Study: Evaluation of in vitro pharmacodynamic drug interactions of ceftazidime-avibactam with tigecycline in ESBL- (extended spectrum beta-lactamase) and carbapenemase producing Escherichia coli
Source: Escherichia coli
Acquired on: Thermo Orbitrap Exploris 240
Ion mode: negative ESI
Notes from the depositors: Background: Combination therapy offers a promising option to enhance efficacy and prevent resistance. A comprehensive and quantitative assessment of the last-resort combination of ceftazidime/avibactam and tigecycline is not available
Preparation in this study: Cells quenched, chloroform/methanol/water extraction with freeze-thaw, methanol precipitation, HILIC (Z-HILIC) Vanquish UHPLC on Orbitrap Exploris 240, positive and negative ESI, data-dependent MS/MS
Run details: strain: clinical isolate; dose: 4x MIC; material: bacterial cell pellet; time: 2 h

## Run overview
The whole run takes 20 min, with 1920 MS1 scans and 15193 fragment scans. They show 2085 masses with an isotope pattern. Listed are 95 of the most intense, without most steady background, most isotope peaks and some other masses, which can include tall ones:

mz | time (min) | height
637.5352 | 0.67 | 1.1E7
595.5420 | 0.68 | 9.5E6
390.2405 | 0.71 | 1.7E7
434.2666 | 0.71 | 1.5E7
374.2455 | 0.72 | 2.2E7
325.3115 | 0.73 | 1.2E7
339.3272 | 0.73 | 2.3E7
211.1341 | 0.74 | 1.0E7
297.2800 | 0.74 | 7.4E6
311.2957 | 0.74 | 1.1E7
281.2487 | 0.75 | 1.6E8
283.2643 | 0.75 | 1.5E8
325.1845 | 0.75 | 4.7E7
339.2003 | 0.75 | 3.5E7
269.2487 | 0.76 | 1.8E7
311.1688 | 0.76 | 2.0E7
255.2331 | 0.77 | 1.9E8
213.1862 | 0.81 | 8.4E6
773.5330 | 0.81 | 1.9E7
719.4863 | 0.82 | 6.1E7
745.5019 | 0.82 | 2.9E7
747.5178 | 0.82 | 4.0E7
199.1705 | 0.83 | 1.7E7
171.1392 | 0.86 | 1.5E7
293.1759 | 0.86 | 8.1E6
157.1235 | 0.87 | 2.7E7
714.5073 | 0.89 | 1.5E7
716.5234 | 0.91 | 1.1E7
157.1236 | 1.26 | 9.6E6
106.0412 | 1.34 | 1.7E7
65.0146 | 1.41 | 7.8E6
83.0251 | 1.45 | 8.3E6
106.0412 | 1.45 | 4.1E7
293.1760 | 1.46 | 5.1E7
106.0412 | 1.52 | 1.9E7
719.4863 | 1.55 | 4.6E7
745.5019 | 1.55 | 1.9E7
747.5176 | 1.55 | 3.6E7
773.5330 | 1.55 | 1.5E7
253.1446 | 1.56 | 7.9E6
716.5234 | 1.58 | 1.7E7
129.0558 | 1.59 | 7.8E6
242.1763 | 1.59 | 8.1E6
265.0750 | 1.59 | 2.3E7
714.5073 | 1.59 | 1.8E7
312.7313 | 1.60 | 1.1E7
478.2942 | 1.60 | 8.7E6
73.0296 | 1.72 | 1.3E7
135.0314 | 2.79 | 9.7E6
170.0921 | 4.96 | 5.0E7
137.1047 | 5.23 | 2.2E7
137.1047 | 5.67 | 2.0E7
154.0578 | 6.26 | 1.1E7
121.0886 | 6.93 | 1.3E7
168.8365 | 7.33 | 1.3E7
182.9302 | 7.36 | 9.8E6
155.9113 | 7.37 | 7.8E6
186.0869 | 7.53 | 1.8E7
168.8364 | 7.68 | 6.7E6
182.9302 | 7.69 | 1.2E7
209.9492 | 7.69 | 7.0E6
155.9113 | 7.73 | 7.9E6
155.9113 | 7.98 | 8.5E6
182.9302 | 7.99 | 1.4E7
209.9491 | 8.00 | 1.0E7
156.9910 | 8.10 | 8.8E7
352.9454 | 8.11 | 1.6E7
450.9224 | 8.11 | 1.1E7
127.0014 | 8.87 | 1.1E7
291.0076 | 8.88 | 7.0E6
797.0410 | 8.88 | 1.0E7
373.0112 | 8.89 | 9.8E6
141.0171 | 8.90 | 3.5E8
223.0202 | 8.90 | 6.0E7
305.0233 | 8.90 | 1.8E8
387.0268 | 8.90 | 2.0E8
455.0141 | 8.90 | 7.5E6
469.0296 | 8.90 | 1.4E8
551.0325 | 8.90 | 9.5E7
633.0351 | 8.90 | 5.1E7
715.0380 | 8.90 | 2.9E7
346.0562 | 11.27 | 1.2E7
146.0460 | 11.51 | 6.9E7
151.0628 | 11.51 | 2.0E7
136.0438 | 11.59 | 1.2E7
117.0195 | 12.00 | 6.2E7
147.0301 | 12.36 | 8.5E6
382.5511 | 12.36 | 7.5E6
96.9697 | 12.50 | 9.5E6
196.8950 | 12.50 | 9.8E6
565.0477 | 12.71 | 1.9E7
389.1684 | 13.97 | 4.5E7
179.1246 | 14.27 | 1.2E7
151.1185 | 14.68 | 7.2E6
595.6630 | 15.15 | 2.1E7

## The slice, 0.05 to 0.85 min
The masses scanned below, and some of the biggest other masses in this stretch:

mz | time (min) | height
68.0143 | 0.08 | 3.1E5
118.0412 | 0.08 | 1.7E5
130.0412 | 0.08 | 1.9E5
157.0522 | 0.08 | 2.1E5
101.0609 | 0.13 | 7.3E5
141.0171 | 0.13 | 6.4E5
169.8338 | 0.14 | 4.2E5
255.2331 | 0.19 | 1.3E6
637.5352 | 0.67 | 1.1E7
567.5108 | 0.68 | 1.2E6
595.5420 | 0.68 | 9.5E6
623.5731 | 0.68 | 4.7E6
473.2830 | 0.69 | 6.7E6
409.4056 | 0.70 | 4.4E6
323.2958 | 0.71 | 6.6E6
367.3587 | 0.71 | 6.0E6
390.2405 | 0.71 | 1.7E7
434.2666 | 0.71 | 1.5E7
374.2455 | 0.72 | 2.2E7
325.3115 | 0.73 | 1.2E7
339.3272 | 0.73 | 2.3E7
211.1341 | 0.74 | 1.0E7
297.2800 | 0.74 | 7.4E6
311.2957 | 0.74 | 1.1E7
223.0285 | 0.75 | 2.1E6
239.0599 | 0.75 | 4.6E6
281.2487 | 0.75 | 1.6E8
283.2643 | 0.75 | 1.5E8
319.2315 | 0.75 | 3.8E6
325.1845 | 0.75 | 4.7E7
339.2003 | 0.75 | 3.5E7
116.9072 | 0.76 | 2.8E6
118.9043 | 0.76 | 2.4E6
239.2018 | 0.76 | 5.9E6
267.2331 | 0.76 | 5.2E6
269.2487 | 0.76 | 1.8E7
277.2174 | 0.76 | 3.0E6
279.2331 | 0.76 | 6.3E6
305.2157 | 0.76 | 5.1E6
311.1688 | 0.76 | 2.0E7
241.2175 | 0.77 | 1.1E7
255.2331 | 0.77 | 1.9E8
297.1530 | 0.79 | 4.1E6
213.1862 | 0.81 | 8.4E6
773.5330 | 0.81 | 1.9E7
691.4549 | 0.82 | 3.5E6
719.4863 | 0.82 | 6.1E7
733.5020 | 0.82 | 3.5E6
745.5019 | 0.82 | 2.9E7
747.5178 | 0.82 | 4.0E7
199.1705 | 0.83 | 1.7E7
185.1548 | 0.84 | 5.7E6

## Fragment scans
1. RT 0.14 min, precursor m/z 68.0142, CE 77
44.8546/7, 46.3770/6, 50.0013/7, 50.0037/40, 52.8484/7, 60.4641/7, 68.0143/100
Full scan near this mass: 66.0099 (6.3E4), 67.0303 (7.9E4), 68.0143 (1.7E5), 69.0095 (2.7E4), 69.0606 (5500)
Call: Precursor loses H2O to 50.0037. C3H2NO-; most likely C3H3NO as [M-H]-. No structure assigned.
Candidates for C3H3NO [M-H]-, with the chance of each: Acetyl cyanide, CC(=O)C#N 0.03; Propiolamide, C#CC(N)=O 0.03; 2-aminocycloprop-2-en-1-one, Nc1cc1=O 0.03; N-prop-2-ynylidenehydroxylamine, C#CC=NO 0.03; other 0.88

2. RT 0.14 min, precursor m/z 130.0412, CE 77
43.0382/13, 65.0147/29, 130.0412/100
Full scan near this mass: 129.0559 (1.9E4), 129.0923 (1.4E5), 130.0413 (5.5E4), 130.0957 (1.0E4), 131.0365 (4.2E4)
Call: C7H4N3-; most likely C7H5N3 as [M-H]-. No structure assigned. This scan alone may not settle the call.
Candidates for C7H5N3 [M-H]-, with the chance of each: 3,4,8-triazabicyclo[5.3.0]deca-1(7),2,4,5,9-pentaene, C1=Cc2[nH]ccc2C=NN=1 0.10; 2-methylprop-1-ene-1,1,3-tricarbonitrile, CC(CC#N)=C(C#N)C#N 0.04; 2,5,10-triazabicyclo[5.3.0]deca-1(7),2,3,5,8-pentaene, C1=CN=Cc2cc[nH]c2N=1 0.04; other 0.82

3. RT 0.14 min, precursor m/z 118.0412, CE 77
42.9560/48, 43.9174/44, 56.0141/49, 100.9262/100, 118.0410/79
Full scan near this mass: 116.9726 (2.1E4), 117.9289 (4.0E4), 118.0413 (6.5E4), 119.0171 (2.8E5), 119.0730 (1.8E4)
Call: Ion formula probably C6H4N3-.

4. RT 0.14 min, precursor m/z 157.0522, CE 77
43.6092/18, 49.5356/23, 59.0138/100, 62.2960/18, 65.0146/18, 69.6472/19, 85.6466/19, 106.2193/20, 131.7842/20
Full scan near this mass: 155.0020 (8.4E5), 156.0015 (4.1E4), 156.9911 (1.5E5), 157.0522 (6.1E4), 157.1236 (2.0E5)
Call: Ion formula C8H5N4-; adduct and structure open. This scan alone may not settle the call. Some main peaks are unassigned, so the spectrum may be mixed. The spectrum may be mixed.

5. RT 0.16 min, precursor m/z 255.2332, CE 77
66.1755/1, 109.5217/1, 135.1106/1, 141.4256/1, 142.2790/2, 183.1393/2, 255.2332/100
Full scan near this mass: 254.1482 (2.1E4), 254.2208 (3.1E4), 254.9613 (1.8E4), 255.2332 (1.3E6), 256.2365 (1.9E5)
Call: Ion formula C16H31O2-; adduct and structure open. This scan alone may not settle the call.

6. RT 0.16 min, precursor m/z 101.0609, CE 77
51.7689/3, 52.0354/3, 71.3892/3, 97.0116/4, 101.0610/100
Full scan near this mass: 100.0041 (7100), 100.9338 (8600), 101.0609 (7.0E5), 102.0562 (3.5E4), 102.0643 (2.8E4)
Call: Ion formula C5H9O2-; adduct and structure open. This scan alone may not settle the call.

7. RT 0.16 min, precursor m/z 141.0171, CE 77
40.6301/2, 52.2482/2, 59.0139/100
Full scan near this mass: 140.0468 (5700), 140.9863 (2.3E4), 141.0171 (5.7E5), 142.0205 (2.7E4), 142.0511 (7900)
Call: Ion formula probably C4H6NaO4-. Another ion of the same compound would help confirm this.

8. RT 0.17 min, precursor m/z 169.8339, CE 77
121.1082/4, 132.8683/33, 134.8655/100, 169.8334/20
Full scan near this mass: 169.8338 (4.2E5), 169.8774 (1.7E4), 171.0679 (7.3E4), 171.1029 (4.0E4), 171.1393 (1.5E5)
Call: Likely inorganic or metal-containing ion. This scan alone may not settle the call.

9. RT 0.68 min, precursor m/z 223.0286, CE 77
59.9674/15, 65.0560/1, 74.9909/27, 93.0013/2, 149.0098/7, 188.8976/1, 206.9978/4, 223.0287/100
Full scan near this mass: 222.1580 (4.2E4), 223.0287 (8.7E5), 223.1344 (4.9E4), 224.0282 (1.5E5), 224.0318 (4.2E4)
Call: Assigned ions: 206.9978 C6H7O6S-, 149.0098 C4H5O6-, 74.9909 C2H3OS-. Level 4: C7H11O6S-.

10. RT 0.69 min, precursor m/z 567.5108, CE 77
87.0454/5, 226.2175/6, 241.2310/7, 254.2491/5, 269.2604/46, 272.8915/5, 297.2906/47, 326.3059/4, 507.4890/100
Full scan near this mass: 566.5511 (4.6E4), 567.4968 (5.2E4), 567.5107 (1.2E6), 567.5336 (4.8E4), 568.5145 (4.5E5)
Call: Ion formula C34H67N2O4-; adduct and structure open.

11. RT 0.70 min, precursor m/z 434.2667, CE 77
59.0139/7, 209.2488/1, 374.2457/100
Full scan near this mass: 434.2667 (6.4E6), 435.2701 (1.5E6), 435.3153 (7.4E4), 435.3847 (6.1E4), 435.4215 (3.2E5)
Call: Fragments: 374.2457 C21H32N3O3-, 59.0139 C2H3O2-. Ion formula C23H36N3O5-; adduct and structure open.

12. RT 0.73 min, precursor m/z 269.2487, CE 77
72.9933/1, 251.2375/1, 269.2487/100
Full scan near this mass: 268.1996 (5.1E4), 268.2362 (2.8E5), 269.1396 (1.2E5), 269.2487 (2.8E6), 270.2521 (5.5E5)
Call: Precursor loses H2O to 251.2375. Ion formula C17H33O2-; adduct and structure open. This scan alone may not settle the call.

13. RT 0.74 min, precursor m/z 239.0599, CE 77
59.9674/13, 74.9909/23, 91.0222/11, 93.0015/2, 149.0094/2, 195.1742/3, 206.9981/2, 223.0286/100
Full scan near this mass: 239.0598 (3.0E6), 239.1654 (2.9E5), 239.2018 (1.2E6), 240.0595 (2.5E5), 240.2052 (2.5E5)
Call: C8H15O6S- fits the precursor's mass; [M-H]- of C8H16O6S. Structure not assigned.

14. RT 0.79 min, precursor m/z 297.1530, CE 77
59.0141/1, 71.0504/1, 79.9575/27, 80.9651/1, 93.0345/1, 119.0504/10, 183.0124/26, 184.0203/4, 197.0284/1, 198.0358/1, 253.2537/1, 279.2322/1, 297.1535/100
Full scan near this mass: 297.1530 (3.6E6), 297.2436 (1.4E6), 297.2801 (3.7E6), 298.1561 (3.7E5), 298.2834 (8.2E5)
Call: Tentatively 4-decan-3-ylbenzenesulfonic acid, CCCCCCCC(CC)c1ccc(S(=O)(=O)O)cc1 or a related isomer (C16H26O3S, [M-H]-). The spectrum may be mixed.
Candidates for C16H26O3S [M-H]-, with the chance of each: 4-decan-3-ylbenzenesulfonic acid, CCCCCCCC(CC)c1ccc(S(=O)(=O)O)cc1 0.26; 4-decan-5-ylbenzenesulfonic acid, CCCCCC(CCCC)c1ccc(S(=O)(=O)O)cc1 0.13; C10-LAS, CCCCCCC(CCC)c1ccc(S(=O)(=O)O)cc1 0.10; 4-decan-2-ylbenzenesulfonic acid, CCCCCCCCC(C)c1ccc(S(=O)(=O)O)cc1 0.09; other 0.42

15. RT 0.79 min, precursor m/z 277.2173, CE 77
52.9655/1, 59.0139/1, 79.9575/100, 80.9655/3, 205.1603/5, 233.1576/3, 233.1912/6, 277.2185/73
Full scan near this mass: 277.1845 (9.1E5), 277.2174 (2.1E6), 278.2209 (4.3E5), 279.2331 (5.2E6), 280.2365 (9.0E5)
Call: C18H29O2-; most likely C18H30O2 as [M-H]-. No structure assigned.

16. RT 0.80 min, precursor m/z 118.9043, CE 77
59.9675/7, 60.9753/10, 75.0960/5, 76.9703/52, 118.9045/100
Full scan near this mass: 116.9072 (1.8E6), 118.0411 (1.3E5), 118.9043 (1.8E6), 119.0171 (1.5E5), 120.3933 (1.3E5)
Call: Likely inorganic or metal-containing ion.

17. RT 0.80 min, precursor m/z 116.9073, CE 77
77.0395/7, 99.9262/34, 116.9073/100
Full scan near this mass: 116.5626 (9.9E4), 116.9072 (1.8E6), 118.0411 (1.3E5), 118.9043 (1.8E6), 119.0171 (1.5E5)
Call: Ion formula CCl3-; adduct and structure open. This scan alone may not settle the call.

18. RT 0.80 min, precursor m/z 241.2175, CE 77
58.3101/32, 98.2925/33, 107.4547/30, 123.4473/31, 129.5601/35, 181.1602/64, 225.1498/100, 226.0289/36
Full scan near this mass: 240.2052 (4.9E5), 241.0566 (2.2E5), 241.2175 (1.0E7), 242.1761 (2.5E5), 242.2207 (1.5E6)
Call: C15H29O2-; most likely C15H30O2 as [M-H]-. No structure assigned. Some main peaks are unassigned, so the spectrum may be mixed.

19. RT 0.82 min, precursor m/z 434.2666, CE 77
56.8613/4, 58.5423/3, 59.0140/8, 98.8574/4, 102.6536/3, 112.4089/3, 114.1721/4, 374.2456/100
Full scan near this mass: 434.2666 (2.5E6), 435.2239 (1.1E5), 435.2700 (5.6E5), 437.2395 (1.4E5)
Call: Precursor loses C2H4O2 to 374.2456. Ion formula probably C23H36N3O5-.

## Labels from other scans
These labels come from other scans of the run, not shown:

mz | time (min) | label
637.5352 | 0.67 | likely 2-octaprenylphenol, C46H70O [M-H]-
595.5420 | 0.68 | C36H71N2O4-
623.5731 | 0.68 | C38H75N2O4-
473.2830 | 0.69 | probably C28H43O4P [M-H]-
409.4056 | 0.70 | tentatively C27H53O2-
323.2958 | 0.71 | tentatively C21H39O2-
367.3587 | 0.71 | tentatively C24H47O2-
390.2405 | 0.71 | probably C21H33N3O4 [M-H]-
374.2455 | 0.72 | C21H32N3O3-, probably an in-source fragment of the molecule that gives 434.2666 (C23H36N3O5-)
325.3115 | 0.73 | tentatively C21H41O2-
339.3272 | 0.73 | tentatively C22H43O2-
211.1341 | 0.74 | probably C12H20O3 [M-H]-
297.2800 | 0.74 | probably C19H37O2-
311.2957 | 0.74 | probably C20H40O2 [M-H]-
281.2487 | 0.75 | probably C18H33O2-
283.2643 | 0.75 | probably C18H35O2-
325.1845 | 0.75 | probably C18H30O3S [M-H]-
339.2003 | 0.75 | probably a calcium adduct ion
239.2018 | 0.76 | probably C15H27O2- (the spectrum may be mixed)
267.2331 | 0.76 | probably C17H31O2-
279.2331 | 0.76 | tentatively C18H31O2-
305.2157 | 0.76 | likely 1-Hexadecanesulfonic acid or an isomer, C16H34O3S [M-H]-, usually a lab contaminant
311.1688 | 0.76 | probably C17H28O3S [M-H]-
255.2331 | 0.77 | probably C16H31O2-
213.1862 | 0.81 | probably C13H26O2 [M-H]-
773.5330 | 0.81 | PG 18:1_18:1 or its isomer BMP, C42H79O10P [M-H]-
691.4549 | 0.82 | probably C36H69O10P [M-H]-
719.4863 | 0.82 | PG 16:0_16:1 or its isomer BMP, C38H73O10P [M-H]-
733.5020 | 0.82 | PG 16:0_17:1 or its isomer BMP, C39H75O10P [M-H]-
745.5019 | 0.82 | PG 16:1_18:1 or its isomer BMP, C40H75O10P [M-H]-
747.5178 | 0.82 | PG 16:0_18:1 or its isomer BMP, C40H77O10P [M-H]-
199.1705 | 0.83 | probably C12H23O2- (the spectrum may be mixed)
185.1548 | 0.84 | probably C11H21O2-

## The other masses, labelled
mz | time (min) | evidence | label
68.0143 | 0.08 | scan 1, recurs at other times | probably C3H3NO [M-H]- (perhaps background, or a peak's tail)
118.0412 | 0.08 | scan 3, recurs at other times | tentatively C6H4N3- (perhaps background, or a peak's tail)
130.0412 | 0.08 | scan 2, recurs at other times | probably C7H5N3 [M-H]- (perhaps background, or a peak's tail)
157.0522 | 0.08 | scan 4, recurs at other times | probably C8H5N4- (the spectrum may be mixed) (perhaps background, or a peak's tail)
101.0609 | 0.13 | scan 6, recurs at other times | probably C5H9O2- (perhaps background, or a peak's tail)
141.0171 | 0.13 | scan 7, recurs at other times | tentatively C4H6NaO4- (perhaps background, or a peak's tail)
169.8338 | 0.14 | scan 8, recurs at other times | probably an inorganic or metal-containing ion (perhaps background, or a peak's tail)
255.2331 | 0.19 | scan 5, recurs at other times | probably C16H31O2- (perhaps background, or a peak's tail)
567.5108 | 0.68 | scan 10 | C34H67N2O4-
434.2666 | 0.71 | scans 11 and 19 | C23H36N3O5-
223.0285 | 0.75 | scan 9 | C7H11O6S-
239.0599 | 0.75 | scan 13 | probably C8H16O6S [M-H]-
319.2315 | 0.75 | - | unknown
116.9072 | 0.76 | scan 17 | probably CCl3-
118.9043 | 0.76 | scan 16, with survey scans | probably an isotope peak of 116.9072
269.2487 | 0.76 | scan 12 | probably C17H33O2-
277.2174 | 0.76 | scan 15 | probably C18H30O2 [M-H]-
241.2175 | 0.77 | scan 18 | probably C15H30O2 [M-H]- (the spectrum may be mixed)
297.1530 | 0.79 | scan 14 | tentatively 4-decan-3-ylbenzenesulfonic acid or an isomer, C16H26O3S [M-H]- (the spectrum may be mixed), usually a lab contaminant